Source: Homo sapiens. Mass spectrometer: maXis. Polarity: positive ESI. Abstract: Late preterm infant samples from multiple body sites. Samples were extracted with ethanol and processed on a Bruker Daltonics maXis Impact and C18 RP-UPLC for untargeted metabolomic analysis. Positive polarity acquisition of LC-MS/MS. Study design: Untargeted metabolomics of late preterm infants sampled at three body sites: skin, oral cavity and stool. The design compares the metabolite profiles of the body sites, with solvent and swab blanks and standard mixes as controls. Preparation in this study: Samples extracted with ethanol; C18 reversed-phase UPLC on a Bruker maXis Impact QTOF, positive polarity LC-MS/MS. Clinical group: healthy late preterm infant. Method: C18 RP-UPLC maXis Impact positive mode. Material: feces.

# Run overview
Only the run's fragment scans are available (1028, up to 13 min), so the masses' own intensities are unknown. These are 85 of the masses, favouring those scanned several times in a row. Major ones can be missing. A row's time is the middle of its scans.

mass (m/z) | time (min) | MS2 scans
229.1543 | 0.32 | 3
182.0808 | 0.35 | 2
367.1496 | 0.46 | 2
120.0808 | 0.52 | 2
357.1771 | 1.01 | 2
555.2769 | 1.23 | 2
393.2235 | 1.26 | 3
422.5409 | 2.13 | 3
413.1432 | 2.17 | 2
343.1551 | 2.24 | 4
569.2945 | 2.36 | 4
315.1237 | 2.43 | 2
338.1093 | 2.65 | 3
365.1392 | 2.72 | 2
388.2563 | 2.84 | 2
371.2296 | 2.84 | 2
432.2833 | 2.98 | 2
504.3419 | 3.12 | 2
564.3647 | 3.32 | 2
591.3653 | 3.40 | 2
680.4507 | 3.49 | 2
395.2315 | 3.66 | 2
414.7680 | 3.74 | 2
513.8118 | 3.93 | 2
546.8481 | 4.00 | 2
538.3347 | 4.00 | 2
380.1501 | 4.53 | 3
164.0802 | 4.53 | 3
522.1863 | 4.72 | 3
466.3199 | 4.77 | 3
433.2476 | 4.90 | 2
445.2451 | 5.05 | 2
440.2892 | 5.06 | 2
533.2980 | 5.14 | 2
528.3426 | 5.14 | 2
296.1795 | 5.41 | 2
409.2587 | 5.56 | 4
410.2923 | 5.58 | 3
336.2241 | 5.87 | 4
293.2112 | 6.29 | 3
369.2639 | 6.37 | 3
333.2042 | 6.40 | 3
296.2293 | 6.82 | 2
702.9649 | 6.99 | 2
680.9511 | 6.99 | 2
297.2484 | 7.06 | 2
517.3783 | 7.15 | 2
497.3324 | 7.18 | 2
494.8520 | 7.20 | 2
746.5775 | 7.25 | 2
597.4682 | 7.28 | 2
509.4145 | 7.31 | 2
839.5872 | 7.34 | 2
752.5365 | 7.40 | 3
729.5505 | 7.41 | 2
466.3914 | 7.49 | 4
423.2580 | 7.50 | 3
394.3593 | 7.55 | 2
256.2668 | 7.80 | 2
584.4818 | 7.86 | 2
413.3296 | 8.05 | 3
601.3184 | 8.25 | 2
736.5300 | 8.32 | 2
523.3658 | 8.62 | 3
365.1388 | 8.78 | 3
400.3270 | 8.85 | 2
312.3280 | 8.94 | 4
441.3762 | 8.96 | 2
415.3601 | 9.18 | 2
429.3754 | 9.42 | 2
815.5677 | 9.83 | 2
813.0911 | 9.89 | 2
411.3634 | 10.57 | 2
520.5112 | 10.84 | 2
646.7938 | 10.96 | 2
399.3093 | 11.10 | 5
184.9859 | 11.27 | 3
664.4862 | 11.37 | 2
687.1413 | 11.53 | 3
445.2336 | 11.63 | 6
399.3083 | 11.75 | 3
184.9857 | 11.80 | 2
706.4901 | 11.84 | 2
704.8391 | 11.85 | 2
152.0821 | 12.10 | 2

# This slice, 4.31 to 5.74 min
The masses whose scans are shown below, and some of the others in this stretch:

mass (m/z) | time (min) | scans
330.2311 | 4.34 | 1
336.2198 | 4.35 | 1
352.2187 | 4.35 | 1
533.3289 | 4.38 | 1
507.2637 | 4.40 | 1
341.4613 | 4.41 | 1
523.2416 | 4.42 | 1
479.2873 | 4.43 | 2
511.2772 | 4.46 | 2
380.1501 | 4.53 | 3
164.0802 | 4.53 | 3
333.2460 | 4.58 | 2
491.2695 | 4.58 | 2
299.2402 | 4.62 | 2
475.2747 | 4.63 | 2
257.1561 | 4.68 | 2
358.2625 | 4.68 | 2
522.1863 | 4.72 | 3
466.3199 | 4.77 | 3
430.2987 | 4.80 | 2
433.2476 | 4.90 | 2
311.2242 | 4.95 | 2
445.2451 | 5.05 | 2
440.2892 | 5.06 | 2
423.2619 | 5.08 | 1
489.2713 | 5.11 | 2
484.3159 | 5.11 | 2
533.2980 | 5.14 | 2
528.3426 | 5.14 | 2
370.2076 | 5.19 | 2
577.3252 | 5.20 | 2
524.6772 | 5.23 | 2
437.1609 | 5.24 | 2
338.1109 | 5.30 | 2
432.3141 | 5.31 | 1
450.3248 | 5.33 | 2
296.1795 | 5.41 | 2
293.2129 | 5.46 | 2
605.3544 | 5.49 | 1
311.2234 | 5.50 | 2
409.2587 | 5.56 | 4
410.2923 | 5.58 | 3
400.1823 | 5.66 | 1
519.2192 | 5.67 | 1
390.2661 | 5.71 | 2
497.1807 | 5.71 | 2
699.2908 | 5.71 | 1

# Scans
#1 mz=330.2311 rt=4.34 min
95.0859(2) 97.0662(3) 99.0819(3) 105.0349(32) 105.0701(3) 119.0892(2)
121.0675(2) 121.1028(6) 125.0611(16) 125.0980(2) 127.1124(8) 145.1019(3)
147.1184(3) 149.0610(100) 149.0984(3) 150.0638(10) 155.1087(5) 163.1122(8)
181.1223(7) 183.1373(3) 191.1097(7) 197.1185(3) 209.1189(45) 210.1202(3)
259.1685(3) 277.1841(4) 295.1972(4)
C17H32NO5+; most likely C17H28O5 as [M+NH4]+. No structure assigned. This scan alone may not settle the call. Confidence 0.76.
Annotated peaks: 277.1841 C17H25O3+ (loss of 2 H2O + NH3); 181.1223 C11H17O2+; 163.1122 C11H15O+; 155.1087 C9H15O2+; 149.0610 C9H9O2+; 127.1124 C8H15O+; 125.0611 C7H9O2+; 121.1028 C9H13+; 105.0349 C7H5O+

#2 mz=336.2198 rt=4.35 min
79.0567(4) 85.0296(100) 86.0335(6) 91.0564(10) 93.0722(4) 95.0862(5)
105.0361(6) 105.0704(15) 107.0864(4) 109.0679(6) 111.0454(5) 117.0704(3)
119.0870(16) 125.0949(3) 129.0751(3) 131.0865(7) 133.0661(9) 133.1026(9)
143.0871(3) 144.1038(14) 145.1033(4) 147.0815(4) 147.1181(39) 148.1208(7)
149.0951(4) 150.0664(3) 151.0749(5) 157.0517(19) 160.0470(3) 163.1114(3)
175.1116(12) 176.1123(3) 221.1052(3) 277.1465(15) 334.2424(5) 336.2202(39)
A weak lead: CAR 12:4, C19H29NO4, [M+H]+. Confidence 0.62.
Annotated peaks: 336.2202 C19H30NO4+ precursor; 277.1465 C16H21O4+ (loss of C3H9N); 175.1116 C12H15O+; 157.0517 C7H9O4+; 151.0749 C9H11O2+; 149.0951 C10H13O+; 147.1181 C11H15+; 147.0815 C10H11O+; 145.1033 C11H13+; 144.1038 C7H14NO2+; 133.1026 C10H13+; 133.0661 C9H9O+; 131.0865 C10H11+; 119.0870 C9H11+; 111.0454 C6H7O2+; 105.0704 C8H9+; 95.0862 C7H11+; 91.0564 C7H7+; 85.0296 C4H5O2+

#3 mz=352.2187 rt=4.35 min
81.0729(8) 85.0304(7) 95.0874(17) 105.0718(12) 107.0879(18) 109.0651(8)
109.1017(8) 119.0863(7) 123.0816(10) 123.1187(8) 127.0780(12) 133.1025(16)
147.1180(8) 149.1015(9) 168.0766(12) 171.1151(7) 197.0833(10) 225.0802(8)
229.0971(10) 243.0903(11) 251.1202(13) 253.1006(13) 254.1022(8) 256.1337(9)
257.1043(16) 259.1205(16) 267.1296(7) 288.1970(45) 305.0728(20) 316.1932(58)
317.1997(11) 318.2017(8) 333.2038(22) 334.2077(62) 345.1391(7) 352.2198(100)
Losses from the precursor: H2O to 334.2077. Low-mass fragments fit 123.1187 C9H15+, 107.0879 C8H11+, 95.0874 C7H11+, 85.0304 C4H5O2+.

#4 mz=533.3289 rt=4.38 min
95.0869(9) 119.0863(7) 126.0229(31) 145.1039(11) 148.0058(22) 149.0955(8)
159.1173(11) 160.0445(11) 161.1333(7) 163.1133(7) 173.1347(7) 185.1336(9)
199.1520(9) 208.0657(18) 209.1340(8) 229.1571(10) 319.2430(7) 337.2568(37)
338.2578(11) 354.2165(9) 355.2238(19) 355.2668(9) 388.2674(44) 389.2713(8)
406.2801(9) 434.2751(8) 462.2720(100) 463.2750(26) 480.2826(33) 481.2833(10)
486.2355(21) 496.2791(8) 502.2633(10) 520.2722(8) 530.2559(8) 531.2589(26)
C26H49N2O7S+; most likely C26H45NO7S as [M+NH4]+. No structure assigned. Confidence 0.98. Likely class: Steroids and steroid derivatives.
Annotated peaks: 480.2826 C26H42NO5S+ (loss of 2 H2O + NH3); 462.2720 C26H40NO4S+; 434.2751 C25H40NO3S+; 208.0657 C7H14NO4S+; 199.1520 C12H23S+; 185.1336 C14H17+; 163.1133 C11H15O+; 161.1333 C12H17+; 160.0445 C6H10NO2S+; 159.1173 C12H15+; 149.0955 C10H13O+; 148.0058 C4H6NO3S+; 145.1039 C8H17S+; 126.0229 C2H8NO3S+; 119.0863 C9H11+; 95.0869 C7H11+
Ranked candidates for C26H45NO7S [M+NH4]+: CC(CCC(=O)NCCS(=O)(=O)O)C1CCC2C3(O)CCC4CC(O)CCC4(C)C3CC(O)C12C, p=0.10; Taurocholic acid, CC(CCC(=O)NCCS(=O)(=O)O)C1CCC2C3C(O)CC4CC(O)CCC4(C)C3CC(O)C12C, p=0.08; taurohyocholic acid, CC(CCC(=O)NCCS(=O)(=O)O)C1CCC2C3C(O)C(O)C4CC(O)CCC4(C)C3CCC12C, p=0.05; other, p=0.77

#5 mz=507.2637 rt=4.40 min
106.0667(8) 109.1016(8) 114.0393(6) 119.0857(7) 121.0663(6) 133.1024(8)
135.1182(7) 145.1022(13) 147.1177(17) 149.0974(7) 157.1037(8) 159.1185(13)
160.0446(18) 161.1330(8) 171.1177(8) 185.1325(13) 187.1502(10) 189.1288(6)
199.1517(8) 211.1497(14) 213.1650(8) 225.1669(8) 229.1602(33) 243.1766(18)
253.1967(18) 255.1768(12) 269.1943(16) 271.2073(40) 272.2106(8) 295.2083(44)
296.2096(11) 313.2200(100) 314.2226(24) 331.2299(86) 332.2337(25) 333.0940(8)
C27H39O9+; most likely C27H38O9 as [M+H]+. No structure assigned. Confidence 0.86. Likely class: Steroids and steroid derivatives. This scan alone may not settle the call.
Annotated peaks: 331.2299 C21H31O3+; 313.2200 C21H29O2+; 295.2083 C21H27O+; 271.2073 C19H27O+; 269.1943 C19H25O+; 255.1768 C18H23O+; 253.1967 C19H25+; 243.1766 C17H23O+; 229.1602 C16H21O+; 225.1669 C17H21+; 213.1650 C16H21+; 211.1497 C16H19+; 189.1288 C13H17O+; 187.1502 C14H19+; 185.1325 C14H17+; 171.1177 C13H15+; 161.1330 C12H17+; 159.1185 C12H15+; 157.1037 C12H13+; 149.0974 C10H13O+; 147.1177 C11H15+; 145.1022 C11H13+; 135.1182 C10H15+; 133.1024 C10H13+; 121.0663 C8H9O+; 119.0857 C9H11+; 109.1016 C8H13+
Ranked candidates for C27H38O9 [M+H]+: 11-Hydroxyprogesterone 11-glucuronide, CC(=O)C1CCC2C3CCC4=CC(=O)CCC4(C)C3C(OC3OC(C(=O)O)C(O)C(O)C3O)CC12C, p=0.43; CC(=O)C1(OC2OC(C(=O)O)C(O)C(O)C2O)CCC2C3CCC4=CC(=O)CCC4(C)C3CCC21C (in silico), p=0.03; other, p=0.54

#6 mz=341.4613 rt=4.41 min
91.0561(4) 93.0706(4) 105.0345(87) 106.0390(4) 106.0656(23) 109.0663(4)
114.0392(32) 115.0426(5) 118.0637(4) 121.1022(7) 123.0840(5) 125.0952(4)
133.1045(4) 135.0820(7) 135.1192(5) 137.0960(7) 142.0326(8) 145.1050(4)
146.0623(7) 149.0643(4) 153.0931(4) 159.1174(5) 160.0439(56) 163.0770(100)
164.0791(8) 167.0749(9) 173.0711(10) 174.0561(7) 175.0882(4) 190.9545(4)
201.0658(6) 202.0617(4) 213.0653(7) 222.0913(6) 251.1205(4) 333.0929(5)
Low-mass fragments fit 135.1192 C10H15+, 121.1022 C9H13+.

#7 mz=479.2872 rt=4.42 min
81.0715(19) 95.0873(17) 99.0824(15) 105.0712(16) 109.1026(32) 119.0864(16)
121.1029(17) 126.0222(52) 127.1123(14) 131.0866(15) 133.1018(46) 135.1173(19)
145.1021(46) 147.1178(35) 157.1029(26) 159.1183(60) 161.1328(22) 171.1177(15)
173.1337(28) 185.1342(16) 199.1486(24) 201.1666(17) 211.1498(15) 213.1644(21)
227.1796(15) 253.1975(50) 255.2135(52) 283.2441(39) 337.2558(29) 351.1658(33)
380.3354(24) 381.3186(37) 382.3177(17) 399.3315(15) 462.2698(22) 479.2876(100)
Losses from the precursor: SO3 to 399.3315. Low-mass fragments fit 121.1029 C9H13+, 109.1026 C8H13+, 95.0873 C7H11+, 81.0715 C6H9+.

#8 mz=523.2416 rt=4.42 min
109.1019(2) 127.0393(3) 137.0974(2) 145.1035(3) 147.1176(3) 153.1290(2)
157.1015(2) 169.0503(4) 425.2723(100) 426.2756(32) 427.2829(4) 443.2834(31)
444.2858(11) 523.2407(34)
Ranked ion formulas (unconfirmed): C27H41O6P2+, score 0.15.

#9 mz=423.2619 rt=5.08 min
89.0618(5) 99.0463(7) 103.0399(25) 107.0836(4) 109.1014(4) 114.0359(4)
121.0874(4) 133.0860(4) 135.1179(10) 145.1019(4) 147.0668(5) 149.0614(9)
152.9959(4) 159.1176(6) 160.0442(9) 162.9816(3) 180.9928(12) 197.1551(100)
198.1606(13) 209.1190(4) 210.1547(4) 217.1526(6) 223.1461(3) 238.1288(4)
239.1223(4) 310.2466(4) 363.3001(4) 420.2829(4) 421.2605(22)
Tentative composition C20H39O9+. This ion alone may not settle the call. Confidence 0.66.
Annotated peaks: 209.1190 C12H17O3+; 197.1551 C12H21O2+; 159.1176 C12H15+; 149.0614 C9H9O2+; 147.0668 C6H11O4+; 135.1179 C10H15+; 121.0874 C5H13O3+; 103.0399 C4H7O3+; 99.0463 C5H7O2+; 89.0618 C4H9O2+

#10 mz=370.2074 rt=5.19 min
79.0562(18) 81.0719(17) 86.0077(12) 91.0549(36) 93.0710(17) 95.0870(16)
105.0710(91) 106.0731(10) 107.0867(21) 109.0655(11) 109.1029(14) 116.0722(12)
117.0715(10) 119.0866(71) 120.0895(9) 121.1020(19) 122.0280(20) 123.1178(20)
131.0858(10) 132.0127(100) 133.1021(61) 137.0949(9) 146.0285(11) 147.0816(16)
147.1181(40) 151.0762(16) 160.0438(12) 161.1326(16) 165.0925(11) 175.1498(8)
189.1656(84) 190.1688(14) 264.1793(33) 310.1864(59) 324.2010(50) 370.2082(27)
C19H32NO4S+; most likely C19H31NO4S as [M+H]+. No structure assigned. Confidence 0.97.
Annotated peaks: 370.2082 C19H32NO4S+ precursor; 324.2010 C18H30NO2S+ (loss of CH2O2); 310.1864 C17H28NO2S+ (loss of C2H4O2); 264.1793 C16H26NS+; 189.1656 C14H21+; 175.1498 C13H19+; 165.0925 C10H13O2+; 161.1326 C12H17+; 160.0438 C6H10NO2S+; 151.0762 C9H11O2+; 147.1181 C11H15+; 147.0816 C10H11O+; 146.0285 C5H8NO2S+; 137.0949 C9H13O+; 133.1021 C10H13+; 132.0127 C4H6NO2S+; 131.0858 C10H11+; 123.1178 C9H15+; 122.0280 C3H8NO2S+; 121.1020 C9H13+; 119.0866 C9H11+; 117.0715 C9H9+; 116.0722 C5H10NO2+; 109.1029 C8H13+; 109.0655 C7H9O+; 107.0867 C8H11+; 105.0710 C8H9+; 95.0870 C7H11+; 93.0710 C7H9+; 91.0549 C7H7+; 86.0077 C3H4NS+; 81.0719 C6H9+; 79.0562 C6H7+

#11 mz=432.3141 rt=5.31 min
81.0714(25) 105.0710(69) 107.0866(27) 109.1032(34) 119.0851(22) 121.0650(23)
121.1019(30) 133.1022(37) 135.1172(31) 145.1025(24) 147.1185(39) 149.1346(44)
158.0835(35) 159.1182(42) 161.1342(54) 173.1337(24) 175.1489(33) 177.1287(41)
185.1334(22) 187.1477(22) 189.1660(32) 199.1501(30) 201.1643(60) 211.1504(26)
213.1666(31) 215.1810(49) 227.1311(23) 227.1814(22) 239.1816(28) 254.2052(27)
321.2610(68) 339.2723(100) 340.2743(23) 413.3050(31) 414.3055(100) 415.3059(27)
Ion formula C26H42NO4+; adduct and structure open. Confidence 1.00. Likely class: Steroids and steroid derivatives.
Annotated peaks: 414.3055 C26H40NO3+ (loss of H2O); 339.2723 C24H35O+ (loss of C2H7NO3); 321.2610 C24H33+; 239.1816 C18H23+; 227.1814 C17H23+; 215.1810 C16H23+; 213.1666 C16H21+; 211.1504 C16H19+; 201.1643 C15H21+; 199.1501 C15H19+; 189.1660 C14H21+; 187.1477 C14H19+; 185.1334 C14H17+; 177.1287 C12H17O+; 175.1489 C13H19+; 173.1337 C13H17+; 161.1342 C12H17+; 159.1182 C12H15+; 158.0835 C7H12NO3+; 149.1346 C11H17+; 147.1185 C11H15+; 145.1025 C11H13+; 135.1172 C10H15+; 133.1022 C10H13+; 121.1019 C9H13+; 121.0650 C8H9O+; 119.0851 C9H11+; 109.1032 C8H13+; 107.0866 C8H11+; 105.0710 C8H9+; 81.0714 C6H9+

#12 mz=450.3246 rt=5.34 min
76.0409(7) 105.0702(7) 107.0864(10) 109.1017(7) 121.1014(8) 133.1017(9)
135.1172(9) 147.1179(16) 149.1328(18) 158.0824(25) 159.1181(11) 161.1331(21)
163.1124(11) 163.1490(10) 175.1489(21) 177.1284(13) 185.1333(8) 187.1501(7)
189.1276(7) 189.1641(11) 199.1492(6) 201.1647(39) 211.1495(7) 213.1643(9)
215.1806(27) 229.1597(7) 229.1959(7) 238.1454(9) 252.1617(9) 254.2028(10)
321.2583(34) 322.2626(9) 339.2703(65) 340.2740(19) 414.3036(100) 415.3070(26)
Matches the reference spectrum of Glycoursodeoxycholic acid. Formula C26H43NO5, ion [M+H]+, structure CC(CCC(=O)NCC(=O)O)C1CCC2C3C(O)CC4CC(O)CCC4(C)C3CCC12C. The spectrum does not separate it from glycodeoxycholic acid (CC(CCC(=O)NCC(=O)O)C1CCC2C3CCC4CC(O)CCC4(C)C3CC(O)C12C). Compound class: Steroids and steroid derivatives.
Annotated peaks: 414.3036 C26H40NO3+ (loss of 2 H2O); 339.2703 C24H35O+; 321.2583 C24H33+; 238.1454 C13H20NO3+; 229.1597 C16H21O+; 215.1806 C16H23+; 213.1643 C16H21+; 211.1495 C16H19+; 201.1647 C15H21+; 199.1492 C15H19+; 189.1641 C14H21+; 187.1501 C14H19+; 185.1333 C14H17+; 177.1284 C12H17O+; 175.1489 C13H19+; 163.1490 C12H19+; 163.1124 C11H15O+; 161.1331 C12H17+; 159.1181 C12H15+; 158.0824 C7H12NO3+; 149.1328 C11H17+; 147.1179 C11H15+; 135.1172 C10H15+; 133.1017 C10H13+; 121.1014 C9H13+; 109.1017 C8H13+; 107.0864 C8H11+; 105.0702 C8H9+; 76.0409 C2H6NO2+

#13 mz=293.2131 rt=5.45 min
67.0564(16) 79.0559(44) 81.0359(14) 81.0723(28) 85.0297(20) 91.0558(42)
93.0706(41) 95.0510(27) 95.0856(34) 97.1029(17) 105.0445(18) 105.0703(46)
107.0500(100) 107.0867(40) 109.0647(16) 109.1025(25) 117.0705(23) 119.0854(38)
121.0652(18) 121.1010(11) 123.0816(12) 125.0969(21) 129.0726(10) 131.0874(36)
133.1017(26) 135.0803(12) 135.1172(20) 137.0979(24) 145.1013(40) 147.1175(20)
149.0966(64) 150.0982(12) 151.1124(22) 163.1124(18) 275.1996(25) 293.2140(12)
Ion formula C18H29O3+; adduct and structure open. Confidence 1.00.
Annotated peaks: 293.2140 C18H29O3+ precursor; 275.1996 C18H27O2+ (loss of H2O); 163.1124 C11H15O+; 151.1124 C10H15O+; 149.0966 C10H13O+; 147.1175 C11H15+; 145.1013 C11H13+; 137.0979 C9H13O+; 135.1172 C10H15+; 135.0803 C9H11O+; 133.1017 C10H13+; 131.0874 C10H11+; 125.0969 C8H13O+; 123.0816 C8H11O+; 121.1010 C9H13+; 121.0652 C8H9O+; 119.0854 C9H11+; 117.0705 C9H9+; 109.1025 C8H13+; 109.0647 C7H9O+; 107.0867 C8H11+; 107.0500 C7H7O+; 105.0703 C8H9+; 97.1029 C7H13+; 95.0856 C7H11+; 95.0510 C6H7O+; 93.0706 C7H9+; 91.0558 C7H7+; 85.0297 C4H5O2+; 79.0559 C6H7+; 67.0564 C5H7+

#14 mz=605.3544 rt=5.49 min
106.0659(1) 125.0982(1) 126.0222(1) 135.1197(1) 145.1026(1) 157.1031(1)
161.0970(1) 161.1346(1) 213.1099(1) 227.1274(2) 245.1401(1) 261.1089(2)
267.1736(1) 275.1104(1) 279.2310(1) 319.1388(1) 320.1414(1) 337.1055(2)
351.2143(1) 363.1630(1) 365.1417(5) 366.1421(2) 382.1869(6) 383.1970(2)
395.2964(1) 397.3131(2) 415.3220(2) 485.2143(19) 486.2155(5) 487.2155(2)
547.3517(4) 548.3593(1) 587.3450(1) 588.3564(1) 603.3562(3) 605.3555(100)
No annotation.

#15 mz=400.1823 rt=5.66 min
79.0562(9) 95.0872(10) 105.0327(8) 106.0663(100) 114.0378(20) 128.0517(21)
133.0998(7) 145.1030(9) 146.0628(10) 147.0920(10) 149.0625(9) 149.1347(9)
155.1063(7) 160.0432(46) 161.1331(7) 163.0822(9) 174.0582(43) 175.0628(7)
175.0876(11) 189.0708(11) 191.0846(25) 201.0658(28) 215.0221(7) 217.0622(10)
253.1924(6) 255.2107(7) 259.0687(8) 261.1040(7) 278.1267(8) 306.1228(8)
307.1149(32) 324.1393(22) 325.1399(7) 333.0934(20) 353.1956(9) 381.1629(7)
Low-mass fragments fit 149.1347 C11H17+, 95.0872 C7H11+, 79.0562 C6H7+.

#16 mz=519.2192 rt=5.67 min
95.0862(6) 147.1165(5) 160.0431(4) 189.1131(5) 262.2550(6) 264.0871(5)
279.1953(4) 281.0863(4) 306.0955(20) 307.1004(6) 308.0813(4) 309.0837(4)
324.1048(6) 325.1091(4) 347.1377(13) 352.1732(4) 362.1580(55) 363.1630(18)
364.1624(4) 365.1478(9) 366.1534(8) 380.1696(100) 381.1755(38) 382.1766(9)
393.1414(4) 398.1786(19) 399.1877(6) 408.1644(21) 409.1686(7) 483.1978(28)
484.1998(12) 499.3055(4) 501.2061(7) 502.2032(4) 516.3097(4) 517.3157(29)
Losses from the precursor: 2 H2O to 483.1978. Ranked ion formulas (unconfirmed): C26H35N2O7S+, score 0.15; C22H35N2O12+, score 0.12.

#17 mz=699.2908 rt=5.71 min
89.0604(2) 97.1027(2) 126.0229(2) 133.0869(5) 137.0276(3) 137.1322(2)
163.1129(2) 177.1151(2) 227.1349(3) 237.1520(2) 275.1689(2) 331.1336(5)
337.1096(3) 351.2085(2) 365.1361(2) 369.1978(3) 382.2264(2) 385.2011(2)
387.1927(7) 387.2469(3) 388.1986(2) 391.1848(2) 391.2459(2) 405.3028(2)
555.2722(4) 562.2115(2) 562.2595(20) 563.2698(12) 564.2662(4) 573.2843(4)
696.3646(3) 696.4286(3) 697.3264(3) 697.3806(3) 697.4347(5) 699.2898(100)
Low-mass fragments fit 97.1027 C7H13+, 89.0604 C4H9O2+.

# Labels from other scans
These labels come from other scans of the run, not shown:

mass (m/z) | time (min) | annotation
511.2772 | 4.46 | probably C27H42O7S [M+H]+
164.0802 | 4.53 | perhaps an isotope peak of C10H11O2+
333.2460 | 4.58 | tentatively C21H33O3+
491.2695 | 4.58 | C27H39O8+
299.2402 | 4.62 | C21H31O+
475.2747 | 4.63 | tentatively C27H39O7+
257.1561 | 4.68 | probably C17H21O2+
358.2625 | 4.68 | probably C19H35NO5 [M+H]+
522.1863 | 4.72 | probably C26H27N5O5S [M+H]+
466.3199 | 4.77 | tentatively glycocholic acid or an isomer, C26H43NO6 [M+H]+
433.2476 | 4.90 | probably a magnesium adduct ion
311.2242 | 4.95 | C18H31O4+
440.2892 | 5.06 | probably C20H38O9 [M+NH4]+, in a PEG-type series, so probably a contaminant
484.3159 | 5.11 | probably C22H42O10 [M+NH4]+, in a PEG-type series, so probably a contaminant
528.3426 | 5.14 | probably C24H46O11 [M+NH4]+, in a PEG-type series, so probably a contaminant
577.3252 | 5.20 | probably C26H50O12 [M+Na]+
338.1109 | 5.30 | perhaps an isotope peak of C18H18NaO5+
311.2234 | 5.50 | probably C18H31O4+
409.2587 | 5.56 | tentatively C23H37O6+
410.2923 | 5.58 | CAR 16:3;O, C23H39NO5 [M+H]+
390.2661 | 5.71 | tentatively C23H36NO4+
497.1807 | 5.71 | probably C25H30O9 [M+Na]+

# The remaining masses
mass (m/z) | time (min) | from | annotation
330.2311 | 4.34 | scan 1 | probably C17H28O5 [M+NH4]+
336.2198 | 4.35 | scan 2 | tentatively CAR 12:4, C19H29NO4 [M+H]+
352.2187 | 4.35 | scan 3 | unknown
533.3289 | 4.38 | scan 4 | probably C26H45NO7S [M+NH4]+
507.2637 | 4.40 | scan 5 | probably C27H38O9 [M+H]+
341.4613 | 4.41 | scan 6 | unknown
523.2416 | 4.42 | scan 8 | unknown
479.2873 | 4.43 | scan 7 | unknown
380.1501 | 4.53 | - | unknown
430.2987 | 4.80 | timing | probably [M+H-2H2O]+ of the molecule that gives 466.3199 (tentatively glycocholic acid or an isomer)
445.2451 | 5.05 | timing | probably [M+Na]+ of the molecule that gives 440.2892 (C20H38O9), in a PEG-type series, so probably a contaminant
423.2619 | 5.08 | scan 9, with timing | probably [M+H]+ of the molecule that gives 440.2892 (C20H38O9), in a PEG-type series, so probably a contaminant
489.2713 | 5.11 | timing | probably [M+Na]+ of the molecule that gives 484.3159 (C22H42O10), in a PEG-type series, so probably a contaminant
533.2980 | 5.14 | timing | probably [M+Na]+ of the molecule that gives 528.3426 (C24H46O11), in a PEG-type series, so probably a contaminant
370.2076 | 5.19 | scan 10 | probably C19H31NO4S [M+H]+
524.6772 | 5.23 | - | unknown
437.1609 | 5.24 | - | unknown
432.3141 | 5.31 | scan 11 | C26H42NO4+
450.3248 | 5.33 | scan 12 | putatively Glycoursodeoxycholic acid or an isomer, C26H43NO5 [M+H]+
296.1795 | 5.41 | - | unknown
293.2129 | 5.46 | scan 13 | C18H29O3+
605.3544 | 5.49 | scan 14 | unknown
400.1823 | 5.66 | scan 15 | unknown
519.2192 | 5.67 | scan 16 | unknown
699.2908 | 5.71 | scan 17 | unknown

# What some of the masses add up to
- At 4.77 min, 2 masses probably come from one molecule, tentatively glycocholic acid or an isomer (C26H43NO6): 466.3199 [M+H]+ and 430.2987 [M+H-2H2O]+.
- At 5.06 min, 3 masses probably come from one molecule, C20H38O9, in a PEG-type series, so probably a contaminant: 440.2892 [M+NH4]+, 423.2619 [M+H]+ and 445.2451 [M+Na]+.
- At 5.11 min, 2 masses probably come from one molecule, C22H42O10, in a PEG-type series, so probably a contaminant: 484.3159 [M+NH4]+ and 489.2713 [M+Na]+.
- At 5.14 min, 2 masses probably come from one molecule, C24H46O11, in a PEG-type series, so probably a contaminant: 528.3426 [M+NH4]+ and 533.2980 [M+Na]+.